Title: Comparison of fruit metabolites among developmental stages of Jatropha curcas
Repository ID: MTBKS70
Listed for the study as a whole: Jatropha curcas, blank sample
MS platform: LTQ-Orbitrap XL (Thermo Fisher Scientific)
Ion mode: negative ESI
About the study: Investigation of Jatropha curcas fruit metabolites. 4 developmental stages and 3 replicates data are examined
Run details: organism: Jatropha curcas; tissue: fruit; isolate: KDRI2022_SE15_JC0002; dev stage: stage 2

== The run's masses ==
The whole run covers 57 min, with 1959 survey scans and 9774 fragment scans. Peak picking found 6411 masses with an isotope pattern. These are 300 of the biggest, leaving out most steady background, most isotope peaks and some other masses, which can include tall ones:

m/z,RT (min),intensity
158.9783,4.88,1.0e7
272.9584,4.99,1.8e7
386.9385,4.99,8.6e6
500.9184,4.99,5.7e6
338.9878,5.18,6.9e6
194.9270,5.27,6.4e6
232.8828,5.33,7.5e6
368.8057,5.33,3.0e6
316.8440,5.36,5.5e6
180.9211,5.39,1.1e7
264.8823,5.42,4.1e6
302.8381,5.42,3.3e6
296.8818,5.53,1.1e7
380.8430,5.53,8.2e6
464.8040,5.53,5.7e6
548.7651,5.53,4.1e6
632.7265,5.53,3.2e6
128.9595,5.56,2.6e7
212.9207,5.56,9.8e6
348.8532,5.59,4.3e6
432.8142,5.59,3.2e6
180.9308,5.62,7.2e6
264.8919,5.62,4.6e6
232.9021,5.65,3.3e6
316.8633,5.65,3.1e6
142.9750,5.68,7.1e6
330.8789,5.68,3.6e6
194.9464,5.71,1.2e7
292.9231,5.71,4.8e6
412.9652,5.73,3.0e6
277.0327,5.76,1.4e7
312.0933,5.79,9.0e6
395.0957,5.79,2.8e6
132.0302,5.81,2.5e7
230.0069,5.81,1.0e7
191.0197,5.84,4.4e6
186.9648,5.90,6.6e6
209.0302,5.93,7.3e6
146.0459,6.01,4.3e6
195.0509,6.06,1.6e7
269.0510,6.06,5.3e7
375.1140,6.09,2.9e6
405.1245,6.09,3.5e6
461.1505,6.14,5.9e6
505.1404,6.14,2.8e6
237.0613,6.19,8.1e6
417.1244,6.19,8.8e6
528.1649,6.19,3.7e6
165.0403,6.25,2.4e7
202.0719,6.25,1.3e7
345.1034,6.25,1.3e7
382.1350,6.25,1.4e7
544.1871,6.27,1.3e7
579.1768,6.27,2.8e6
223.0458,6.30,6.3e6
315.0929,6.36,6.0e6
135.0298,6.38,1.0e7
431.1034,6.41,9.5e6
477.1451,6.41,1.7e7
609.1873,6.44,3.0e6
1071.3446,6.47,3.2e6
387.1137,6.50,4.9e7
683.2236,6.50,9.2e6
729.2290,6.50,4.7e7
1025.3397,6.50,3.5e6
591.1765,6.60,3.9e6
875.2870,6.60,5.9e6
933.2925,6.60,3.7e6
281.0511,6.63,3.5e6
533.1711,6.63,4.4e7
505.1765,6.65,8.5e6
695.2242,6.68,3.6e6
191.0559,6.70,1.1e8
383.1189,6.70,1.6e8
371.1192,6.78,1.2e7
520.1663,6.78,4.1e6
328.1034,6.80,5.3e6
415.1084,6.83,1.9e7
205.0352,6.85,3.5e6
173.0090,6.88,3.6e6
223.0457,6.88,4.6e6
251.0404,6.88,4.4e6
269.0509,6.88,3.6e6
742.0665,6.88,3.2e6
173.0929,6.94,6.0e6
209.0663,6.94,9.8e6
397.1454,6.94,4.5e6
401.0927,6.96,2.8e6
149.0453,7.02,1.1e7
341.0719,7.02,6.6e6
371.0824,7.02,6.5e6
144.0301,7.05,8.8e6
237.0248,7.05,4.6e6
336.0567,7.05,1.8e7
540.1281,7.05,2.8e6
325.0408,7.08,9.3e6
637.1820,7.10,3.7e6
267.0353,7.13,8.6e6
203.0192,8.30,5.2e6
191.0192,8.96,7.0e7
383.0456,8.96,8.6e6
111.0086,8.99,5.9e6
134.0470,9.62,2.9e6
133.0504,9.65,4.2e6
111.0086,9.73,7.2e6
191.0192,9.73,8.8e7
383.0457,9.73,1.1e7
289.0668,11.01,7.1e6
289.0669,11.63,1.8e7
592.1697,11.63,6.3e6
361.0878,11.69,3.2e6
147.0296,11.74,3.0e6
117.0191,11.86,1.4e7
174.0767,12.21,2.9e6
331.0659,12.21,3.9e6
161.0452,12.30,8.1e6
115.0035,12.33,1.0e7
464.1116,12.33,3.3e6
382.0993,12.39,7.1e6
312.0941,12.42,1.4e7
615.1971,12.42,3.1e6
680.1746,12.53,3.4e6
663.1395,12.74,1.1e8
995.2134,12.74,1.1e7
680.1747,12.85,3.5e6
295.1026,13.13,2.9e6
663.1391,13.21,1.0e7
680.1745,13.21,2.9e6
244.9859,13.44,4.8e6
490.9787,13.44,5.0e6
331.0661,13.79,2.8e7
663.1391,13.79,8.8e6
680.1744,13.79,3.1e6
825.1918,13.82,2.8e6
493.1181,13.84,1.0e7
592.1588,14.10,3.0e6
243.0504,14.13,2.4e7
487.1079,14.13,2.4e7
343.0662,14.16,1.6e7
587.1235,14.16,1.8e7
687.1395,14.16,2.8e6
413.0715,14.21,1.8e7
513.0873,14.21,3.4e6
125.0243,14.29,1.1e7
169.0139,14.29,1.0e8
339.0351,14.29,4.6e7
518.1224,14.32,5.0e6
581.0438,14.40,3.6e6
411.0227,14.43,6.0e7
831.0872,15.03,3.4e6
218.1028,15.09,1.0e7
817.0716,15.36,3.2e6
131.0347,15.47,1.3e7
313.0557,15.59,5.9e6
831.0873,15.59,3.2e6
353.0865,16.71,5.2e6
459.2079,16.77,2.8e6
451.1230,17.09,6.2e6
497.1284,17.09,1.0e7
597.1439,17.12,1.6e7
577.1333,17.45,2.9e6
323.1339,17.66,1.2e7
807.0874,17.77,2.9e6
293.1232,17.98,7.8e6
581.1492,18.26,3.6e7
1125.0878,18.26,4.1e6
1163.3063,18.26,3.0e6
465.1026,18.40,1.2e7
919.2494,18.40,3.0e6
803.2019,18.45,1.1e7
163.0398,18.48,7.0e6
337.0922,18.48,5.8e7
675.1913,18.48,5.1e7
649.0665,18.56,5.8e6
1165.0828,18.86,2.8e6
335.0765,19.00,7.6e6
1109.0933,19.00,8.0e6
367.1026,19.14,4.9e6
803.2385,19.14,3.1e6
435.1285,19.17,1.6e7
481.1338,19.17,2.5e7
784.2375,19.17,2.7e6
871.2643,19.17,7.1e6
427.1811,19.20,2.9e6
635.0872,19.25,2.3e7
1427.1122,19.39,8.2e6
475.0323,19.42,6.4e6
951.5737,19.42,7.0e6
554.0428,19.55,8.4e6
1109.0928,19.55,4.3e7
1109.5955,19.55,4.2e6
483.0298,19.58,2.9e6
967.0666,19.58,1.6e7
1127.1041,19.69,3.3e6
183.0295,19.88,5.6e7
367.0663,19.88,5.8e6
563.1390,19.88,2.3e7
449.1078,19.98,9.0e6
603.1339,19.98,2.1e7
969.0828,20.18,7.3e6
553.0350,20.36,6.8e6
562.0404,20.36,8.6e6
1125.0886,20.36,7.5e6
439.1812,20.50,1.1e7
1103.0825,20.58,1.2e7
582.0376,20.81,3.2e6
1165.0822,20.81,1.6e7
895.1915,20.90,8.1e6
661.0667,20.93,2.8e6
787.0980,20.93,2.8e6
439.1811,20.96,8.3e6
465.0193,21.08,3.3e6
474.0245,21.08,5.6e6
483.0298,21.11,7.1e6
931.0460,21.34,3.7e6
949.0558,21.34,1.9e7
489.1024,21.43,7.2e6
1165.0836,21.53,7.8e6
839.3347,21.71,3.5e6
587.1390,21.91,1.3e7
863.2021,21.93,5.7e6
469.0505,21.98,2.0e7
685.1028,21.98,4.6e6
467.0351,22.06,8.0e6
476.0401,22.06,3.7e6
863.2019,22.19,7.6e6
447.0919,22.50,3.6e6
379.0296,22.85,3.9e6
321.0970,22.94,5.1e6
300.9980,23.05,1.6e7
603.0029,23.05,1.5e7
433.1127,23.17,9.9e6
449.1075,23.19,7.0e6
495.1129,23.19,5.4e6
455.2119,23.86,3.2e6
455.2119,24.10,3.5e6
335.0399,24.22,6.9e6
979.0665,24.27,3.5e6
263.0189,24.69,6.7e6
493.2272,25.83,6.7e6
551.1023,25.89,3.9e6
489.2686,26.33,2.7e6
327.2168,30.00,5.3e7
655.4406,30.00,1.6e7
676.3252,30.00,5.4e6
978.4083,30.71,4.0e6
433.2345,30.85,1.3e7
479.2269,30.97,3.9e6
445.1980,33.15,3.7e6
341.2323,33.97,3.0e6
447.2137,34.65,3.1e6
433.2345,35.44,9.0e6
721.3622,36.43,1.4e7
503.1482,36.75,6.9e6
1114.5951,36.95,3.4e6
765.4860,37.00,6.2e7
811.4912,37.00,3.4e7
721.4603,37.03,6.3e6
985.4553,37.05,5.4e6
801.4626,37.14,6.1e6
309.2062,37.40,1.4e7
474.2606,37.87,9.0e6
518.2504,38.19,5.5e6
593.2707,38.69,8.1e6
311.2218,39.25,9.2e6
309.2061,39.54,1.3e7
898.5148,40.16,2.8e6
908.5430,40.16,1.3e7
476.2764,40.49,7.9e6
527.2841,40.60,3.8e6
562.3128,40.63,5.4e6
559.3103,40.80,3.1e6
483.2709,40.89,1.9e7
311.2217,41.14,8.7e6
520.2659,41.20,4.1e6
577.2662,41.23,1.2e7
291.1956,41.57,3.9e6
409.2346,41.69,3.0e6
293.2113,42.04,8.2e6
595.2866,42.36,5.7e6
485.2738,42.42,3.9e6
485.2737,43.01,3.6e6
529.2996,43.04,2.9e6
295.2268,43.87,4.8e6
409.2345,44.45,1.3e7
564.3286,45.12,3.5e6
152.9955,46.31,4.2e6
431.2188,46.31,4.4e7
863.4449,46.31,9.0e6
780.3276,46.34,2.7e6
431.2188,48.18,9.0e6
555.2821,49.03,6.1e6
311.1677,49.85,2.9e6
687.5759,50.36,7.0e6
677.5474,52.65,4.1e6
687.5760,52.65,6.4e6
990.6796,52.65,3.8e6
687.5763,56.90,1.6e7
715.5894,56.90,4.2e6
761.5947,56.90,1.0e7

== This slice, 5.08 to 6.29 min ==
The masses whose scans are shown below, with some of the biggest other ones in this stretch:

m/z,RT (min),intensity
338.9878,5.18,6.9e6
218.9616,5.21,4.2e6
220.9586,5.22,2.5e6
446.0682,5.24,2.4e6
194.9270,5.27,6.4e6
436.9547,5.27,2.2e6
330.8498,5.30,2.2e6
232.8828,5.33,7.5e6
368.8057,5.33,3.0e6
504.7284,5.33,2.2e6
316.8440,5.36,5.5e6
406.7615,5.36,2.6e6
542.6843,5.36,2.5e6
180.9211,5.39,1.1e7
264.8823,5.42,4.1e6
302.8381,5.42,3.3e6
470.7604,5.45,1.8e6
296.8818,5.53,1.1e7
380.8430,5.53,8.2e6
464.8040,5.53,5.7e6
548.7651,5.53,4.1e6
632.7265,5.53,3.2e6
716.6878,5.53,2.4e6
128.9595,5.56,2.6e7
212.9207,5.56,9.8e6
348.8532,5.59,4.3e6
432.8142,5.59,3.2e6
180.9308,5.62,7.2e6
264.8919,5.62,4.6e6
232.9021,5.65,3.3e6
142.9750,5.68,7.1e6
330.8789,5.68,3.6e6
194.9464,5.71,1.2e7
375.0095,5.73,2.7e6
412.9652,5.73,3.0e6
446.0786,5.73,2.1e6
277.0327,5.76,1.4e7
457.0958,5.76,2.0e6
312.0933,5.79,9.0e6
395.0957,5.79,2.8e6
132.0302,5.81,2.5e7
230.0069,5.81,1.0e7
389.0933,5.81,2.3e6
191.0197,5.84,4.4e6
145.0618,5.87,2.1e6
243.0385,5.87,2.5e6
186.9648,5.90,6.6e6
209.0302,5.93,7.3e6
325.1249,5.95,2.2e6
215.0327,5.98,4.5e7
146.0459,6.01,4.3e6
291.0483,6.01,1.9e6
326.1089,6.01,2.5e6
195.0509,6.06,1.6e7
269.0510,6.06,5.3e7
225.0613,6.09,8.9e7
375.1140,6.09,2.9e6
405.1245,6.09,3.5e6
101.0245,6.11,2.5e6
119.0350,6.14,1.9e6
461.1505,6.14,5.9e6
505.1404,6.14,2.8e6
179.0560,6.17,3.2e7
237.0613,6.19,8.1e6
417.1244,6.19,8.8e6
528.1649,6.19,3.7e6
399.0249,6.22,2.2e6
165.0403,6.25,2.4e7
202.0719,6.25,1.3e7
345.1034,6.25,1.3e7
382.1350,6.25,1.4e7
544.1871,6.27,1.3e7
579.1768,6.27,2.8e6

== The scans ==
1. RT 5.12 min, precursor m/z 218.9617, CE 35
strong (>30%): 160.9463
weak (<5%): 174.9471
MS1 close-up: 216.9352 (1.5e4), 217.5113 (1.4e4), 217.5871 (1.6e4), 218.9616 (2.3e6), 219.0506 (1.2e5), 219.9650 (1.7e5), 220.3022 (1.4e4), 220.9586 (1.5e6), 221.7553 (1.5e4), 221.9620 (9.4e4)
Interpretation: Tentative composition C8H5Cl2O3-. This scan alone may not settle the call. Much of the strong signal is not assigned to this ion.

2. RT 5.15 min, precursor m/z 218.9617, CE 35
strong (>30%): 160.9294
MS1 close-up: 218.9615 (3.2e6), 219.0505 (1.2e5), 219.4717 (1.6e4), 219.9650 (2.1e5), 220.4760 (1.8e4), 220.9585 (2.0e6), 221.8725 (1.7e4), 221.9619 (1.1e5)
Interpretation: Tentative composition C8H5Cl2O3-. Much of the strong signal is not assigned to this ion.

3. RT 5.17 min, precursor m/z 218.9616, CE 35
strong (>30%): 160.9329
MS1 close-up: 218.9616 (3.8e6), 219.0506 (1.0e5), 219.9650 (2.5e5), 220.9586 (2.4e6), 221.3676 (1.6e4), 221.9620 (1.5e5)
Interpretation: The ion is C8H5Cl2O3-. This scan alone may not settle the call. Much of the strong signal is not assigned to this ion.

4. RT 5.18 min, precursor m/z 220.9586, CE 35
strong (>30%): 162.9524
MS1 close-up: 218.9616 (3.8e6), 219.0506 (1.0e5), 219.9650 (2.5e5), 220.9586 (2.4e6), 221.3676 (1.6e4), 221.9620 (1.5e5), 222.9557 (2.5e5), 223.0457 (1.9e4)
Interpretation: The ion is C8H5Cl2O3-. The selected precursor is its M+2 isotope peak.

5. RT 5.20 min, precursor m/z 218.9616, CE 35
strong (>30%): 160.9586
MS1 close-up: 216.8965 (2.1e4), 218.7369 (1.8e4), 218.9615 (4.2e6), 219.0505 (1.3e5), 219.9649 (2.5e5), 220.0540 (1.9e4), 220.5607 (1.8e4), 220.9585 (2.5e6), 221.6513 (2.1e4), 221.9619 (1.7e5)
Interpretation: The ion is C8H5Cl2O3-. Much of the strong signal is not assigned to this ion.

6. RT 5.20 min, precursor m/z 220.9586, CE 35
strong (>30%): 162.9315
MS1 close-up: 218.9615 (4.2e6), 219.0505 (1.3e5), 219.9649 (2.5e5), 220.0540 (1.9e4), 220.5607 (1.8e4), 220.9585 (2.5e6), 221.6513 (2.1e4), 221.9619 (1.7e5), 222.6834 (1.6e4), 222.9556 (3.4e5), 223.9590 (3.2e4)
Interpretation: The ion is C8H5Cl2O3-. The selected precursor is its M+2 isotope peak.

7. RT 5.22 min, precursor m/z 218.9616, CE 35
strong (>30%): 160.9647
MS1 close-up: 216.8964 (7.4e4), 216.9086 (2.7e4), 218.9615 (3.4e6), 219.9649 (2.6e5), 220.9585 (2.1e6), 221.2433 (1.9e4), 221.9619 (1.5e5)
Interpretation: Tentative composition C8H5Cl2O3-. Much of the strong signal is not assigned to this ion.

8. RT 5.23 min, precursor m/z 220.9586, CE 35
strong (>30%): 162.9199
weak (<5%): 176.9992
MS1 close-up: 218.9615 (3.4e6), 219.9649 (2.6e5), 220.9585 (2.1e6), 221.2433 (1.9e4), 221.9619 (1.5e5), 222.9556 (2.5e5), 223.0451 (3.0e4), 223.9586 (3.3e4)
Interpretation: Tentative composition C8H5Cl2O3-. The selected precursor is its M+2 isotope peak.

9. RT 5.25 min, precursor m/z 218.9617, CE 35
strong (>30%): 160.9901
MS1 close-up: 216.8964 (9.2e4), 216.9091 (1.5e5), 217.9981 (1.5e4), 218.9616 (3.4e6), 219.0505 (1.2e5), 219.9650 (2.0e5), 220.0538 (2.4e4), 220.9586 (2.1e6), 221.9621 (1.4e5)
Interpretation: Tentative composition C8H5Cl2O3-. This scan alone may not settle the call. Much of the strong signal is not assigned to this ion.

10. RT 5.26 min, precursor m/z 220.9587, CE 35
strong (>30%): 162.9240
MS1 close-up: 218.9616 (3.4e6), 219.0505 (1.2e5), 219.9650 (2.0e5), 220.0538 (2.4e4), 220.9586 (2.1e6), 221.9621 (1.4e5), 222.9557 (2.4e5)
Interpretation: Tentative composition C8H5Cl2O3-. The selected precursor is its M+2 isotope peak.

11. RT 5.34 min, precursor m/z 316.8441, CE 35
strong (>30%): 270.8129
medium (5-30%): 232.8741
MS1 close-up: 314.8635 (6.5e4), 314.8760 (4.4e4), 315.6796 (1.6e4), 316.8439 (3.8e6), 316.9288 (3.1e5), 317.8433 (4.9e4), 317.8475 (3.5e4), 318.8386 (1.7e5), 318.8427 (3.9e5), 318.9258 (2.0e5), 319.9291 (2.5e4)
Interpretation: Likely inorganic or metal-containing ion. This scan alone may not settle the call. Confidence 0.78.

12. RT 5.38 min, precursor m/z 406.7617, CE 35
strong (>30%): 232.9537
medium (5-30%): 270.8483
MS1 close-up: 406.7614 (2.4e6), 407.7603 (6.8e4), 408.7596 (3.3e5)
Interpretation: Likely inorganic or metal-containing ion. Confidence 0.65.

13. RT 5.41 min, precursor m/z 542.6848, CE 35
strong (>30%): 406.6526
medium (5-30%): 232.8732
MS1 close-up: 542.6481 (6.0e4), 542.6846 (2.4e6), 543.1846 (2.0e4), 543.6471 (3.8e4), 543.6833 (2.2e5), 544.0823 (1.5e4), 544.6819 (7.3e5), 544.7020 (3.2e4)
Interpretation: Likely inorganic or metal-containing ion. Confidence 0.65.

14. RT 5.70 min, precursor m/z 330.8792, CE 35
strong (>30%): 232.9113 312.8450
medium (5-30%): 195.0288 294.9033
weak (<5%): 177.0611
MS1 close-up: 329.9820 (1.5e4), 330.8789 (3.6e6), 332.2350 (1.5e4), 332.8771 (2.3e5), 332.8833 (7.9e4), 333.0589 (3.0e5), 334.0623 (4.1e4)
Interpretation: Likely inorganic or metal-containing ion. Confidence 0.65.

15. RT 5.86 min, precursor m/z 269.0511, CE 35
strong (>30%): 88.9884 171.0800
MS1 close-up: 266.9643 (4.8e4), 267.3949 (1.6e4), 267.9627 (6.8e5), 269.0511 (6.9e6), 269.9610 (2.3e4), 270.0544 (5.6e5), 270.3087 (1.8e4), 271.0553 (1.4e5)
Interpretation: Tentative composition C8H13O10-. Confidence 0.57.
Assigned peaks: 88.9884 = C2HO4-

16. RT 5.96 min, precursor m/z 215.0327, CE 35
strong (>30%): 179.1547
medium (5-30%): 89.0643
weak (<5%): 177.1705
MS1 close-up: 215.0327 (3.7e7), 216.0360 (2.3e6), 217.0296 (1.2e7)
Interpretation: Tentative composition C6H12ClO6-. This scan alone may not settle the call. Much of the strong signal is not assigned to this ion.

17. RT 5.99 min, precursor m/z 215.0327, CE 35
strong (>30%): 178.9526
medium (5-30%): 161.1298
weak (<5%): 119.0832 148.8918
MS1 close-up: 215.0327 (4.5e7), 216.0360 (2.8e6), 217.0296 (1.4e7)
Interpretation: Likely inorganic or metal-containing ion. Confidence 0.65.

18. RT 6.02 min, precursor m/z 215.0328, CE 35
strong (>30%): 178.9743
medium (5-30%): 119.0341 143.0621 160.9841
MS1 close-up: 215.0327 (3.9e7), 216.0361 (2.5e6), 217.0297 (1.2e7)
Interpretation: Likely inorganic or metal-containing ion. Confidence 0.65.

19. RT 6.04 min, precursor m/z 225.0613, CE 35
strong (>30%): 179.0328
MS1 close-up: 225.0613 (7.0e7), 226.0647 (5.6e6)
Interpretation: Tentative composition C7H13O8-. This ion alone may not settle the call. Much of the strong signal is not assigned to this ion.

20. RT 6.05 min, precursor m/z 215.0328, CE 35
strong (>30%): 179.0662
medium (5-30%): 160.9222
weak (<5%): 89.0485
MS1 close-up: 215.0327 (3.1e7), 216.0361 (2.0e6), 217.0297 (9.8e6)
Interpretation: Tentative composition C6H12ClO6-. This scan alone may not settle the call. Much of the strong signal is not assigned to this ion.

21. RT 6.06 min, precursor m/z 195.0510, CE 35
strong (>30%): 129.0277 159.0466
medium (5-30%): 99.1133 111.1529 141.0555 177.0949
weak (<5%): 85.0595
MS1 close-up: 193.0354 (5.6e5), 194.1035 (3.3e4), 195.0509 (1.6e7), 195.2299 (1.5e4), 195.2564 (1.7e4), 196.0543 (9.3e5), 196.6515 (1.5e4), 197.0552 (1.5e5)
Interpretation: Tentative composition C6H11O7-. This scan alone may not settle the call. Much of the strong signal is not assigned to this ion.

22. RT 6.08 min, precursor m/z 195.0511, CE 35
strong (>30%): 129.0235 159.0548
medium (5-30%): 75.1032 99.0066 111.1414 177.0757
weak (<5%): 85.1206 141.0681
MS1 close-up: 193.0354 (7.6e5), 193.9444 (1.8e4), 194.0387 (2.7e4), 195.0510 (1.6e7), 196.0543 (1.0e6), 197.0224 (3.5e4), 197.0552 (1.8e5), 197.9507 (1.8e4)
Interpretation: Tentative composition C6H11O7-. Much of the strong signal is not assigned to this ion.

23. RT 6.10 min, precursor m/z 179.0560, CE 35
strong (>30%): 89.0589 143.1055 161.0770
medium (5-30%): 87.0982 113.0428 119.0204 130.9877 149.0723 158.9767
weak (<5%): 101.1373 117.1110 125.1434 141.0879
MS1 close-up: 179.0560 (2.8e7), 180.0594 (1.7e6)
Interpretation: Tentative composition C6H11O6-. This scan alone may not settle the call. Much of the strong signal is not assigned to this ion.

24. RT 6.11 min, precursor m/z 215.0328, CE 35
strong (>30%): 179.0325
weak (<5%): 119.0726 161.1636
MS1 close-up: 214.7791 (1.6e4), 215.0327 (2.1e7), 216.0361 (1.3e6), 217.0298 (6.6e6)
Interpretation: Tentative composition C6H12ClO6-. This scan alone may not settle the call.

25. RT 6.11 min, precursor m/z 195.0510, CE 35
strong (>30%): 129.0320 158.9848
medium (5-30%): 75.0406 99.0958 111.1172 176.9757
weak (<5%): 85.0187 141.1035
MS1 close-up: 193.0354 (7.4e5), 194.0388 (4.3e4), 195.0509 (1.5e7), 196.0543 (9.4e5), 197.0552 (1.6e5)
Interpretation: Tentative composition C6H11O7-. This scan alone may not settle the call. Much of the strong signal is not assigned to this ion.

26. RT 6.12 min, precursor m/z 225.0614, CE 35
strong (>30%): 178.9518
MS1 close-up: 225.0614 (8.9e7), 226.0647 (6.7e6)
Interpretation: Tentative composition C7H13O8-. This scan alone may not settle the call. Much of the strong signal is not assigned to this ion.

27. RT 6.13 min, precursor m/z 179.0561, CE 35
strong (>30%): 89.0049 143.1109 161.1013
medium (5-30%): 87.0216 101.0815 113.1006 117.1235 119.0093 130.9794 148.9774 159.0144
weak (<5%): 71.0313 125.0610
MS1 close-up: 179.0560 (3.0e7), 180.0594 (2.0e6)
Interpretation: Tentative composition C6H11O6-. This scan alone may not settle the call. Much of the strong signal is not assigned to this ion.

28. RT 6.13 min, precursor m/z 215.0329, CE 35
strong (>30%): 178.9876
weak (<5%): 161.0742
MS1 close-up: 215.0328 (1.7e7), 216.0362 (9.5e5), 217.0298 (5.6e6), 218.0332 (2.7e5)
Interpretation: Tentative composition C6H12ClO6-. This scan alone may not settle the call. Much of the strong signal is not assigned to this ion.

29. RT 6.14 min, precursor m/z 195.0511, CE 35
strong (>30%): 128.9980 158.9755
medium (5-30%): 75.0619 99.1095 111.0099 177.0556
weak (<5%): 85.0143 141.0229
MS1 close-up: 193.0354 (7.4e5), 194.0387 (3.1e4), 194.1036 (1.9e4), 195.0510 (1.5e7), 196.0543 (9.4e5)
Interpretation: Tentative composition C6H11O7-. This scan alone may not settle the call. Much of the strong signal is not assigned to this ion.

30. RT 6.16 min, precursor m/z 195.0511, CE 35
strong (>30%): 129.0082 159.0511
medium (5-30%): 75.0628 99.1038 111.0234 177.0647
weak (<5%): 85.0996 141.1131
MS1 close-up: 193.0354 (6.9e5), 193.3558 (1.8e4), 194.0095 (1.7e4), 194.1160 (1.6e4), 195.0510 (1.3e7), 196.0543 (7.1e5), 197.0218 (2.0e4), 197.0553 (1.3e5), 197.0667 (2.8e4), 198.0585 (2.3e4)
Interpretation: Tentative composition C6H11O7-. This scan alone may not settle the call. Much of the strong signal is not assigned to this ion.

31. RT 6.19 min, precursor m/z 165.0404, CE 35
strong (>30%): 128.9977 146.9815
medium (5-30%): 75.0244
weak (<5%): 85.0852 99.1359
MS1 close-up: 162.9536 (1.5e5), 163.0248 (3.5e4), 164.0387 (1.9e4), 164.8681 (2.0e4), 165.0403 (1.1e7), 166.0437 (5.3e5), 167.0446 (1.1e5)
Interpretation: Appears at about the same time as scan 23, and together they fit one molecule, C4H8O4, as [M+CH3COO]- there and [M+HCOO]- here. That would make the ion C5H9O6-.

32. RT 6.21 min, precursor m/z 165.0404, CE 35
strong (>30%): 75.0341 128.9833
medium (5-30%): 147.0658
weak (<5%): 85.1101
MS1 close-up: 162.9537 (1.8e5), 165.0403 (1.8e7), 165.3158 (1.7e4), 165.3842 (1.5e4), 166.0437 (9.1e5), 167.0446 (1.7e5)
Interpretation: Comes out with scan 23, and the two masses fit one molecule, C4H8O4, as [M+CH3COO]- there and [M+HCOO]- here. The ion is then C5H9O6-.

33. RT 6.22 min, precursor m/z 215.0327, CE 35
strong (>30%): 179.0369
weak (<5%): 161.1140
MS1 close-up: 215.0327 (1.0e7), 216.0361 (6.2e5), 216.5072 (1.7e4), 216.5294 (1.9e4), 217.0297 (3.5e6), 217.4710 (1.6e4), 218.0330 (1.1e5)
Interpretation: Tentative composition C6H12ClO6-. This scan alone may not settle the call. Much of the strong signal is not assigned to this ion.

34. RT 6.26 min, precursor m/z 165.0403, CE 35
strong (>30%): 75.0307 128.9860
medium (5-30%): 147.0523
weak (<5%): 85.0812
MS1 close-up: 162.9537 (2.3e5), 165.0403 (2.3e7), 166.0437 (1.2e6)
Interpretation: Comes out with scan 23, and together they fit one molecule, C4H8O4, as [M+CH3COO]- there and [M+HCOO]- here. That would make the ion C5H9O6-.

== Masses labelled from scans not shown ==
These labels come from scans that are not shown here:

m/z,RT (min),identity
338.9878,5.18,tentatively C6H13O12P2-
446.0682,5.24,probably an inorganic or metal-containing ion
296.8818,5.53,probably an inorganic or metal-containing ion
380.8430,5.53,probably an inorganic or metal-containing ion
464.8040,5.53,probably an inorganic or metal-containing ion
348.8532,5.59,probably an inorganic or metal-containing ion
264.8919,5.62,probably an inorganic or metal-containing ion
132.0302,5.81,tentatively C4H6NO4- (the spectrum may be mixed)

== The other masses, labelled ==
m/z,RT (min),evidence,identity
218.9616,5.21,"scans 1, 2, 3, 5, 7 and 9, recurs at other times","tentatively C8H5Cl2O3- (the spectrum may be mixed) (perhaps background, or a peak's tail)"
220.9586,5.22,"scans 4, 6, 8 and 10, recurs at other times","perhaps an isotope peak of C8H5Cl2O3- (perhaps background, or a peak's tail)"
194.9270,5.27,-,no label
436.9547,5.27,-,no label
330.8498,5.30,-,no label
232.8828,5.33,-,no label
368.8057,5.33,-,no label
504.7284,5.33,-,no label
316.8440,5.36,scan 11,probably an inorganic or metal-containing ion
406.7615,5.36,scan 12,probably an inorganic or metal-containing ion
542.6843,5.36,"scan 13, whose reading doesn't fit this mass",no label
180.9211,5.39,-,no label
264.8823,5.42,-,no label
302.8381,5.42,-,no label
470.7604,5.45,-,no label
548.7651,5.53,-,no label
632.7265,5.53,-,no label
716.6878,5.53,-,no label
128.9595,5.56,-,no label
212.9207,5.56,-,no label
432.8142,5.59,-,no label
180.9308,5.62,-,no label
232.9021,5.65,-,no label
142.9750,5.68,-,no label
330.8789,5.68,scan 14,probably an inorganic or metal-containing ion
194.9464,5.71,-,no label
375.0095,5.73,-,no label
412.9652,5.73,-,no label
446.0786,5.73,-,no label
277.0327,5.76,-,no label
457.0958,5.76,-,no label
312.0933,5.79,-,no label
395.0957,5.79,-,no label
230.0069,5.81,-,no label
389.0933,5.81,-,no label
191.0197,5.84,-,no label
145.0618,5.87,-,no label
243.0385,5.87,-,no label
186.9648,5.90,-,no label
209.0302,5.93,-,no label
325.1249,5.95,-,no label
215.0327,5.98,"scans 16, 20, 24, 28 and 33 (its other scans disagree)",tentatively C6H12ClO6- (the spectrum may be mixed)
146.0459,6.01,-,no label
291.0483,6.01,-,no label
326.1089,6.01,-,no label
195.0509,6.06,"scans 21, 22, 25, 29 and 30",tentatively C6H11O7- (the spectrum may be mixed)
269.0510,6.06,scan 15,tentatively C8H13O10-
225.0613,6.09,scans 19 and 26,tentatively C7H13O8- (the spectrum may be mixed)
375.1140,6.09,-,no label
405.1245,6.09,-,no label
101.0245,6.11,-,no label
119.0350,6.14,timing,probably [M-H]- of the molecule that gives 179.0560 (tentatively C4H8O4)
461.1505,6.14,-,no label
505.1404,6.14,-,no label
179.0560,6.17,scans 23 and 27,"tentatively C6H11O6- (the spectrum may be mixed), which with 119.0350 and 165.0403 fits [M+CH3COO]- of C4H8O4"
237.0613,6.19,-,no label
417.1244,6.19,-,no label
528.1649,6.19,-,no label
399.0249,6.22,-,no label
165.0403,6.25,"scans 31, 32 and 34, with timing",probably [M+HCOO]- of the molecule that gives 179.0560 (tentatively C4H8O4)
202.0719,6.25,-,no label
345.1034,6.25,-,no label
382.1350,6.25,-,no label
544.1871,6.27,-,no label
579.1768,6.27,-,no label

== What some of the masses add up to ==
- At 6.17 min, 3 masses probably come from one molecule, C4H8O4: 179.0560 [M+CH3COO]-, 119.0350 [M-H]- and 165.0403 [M+HCOO]-.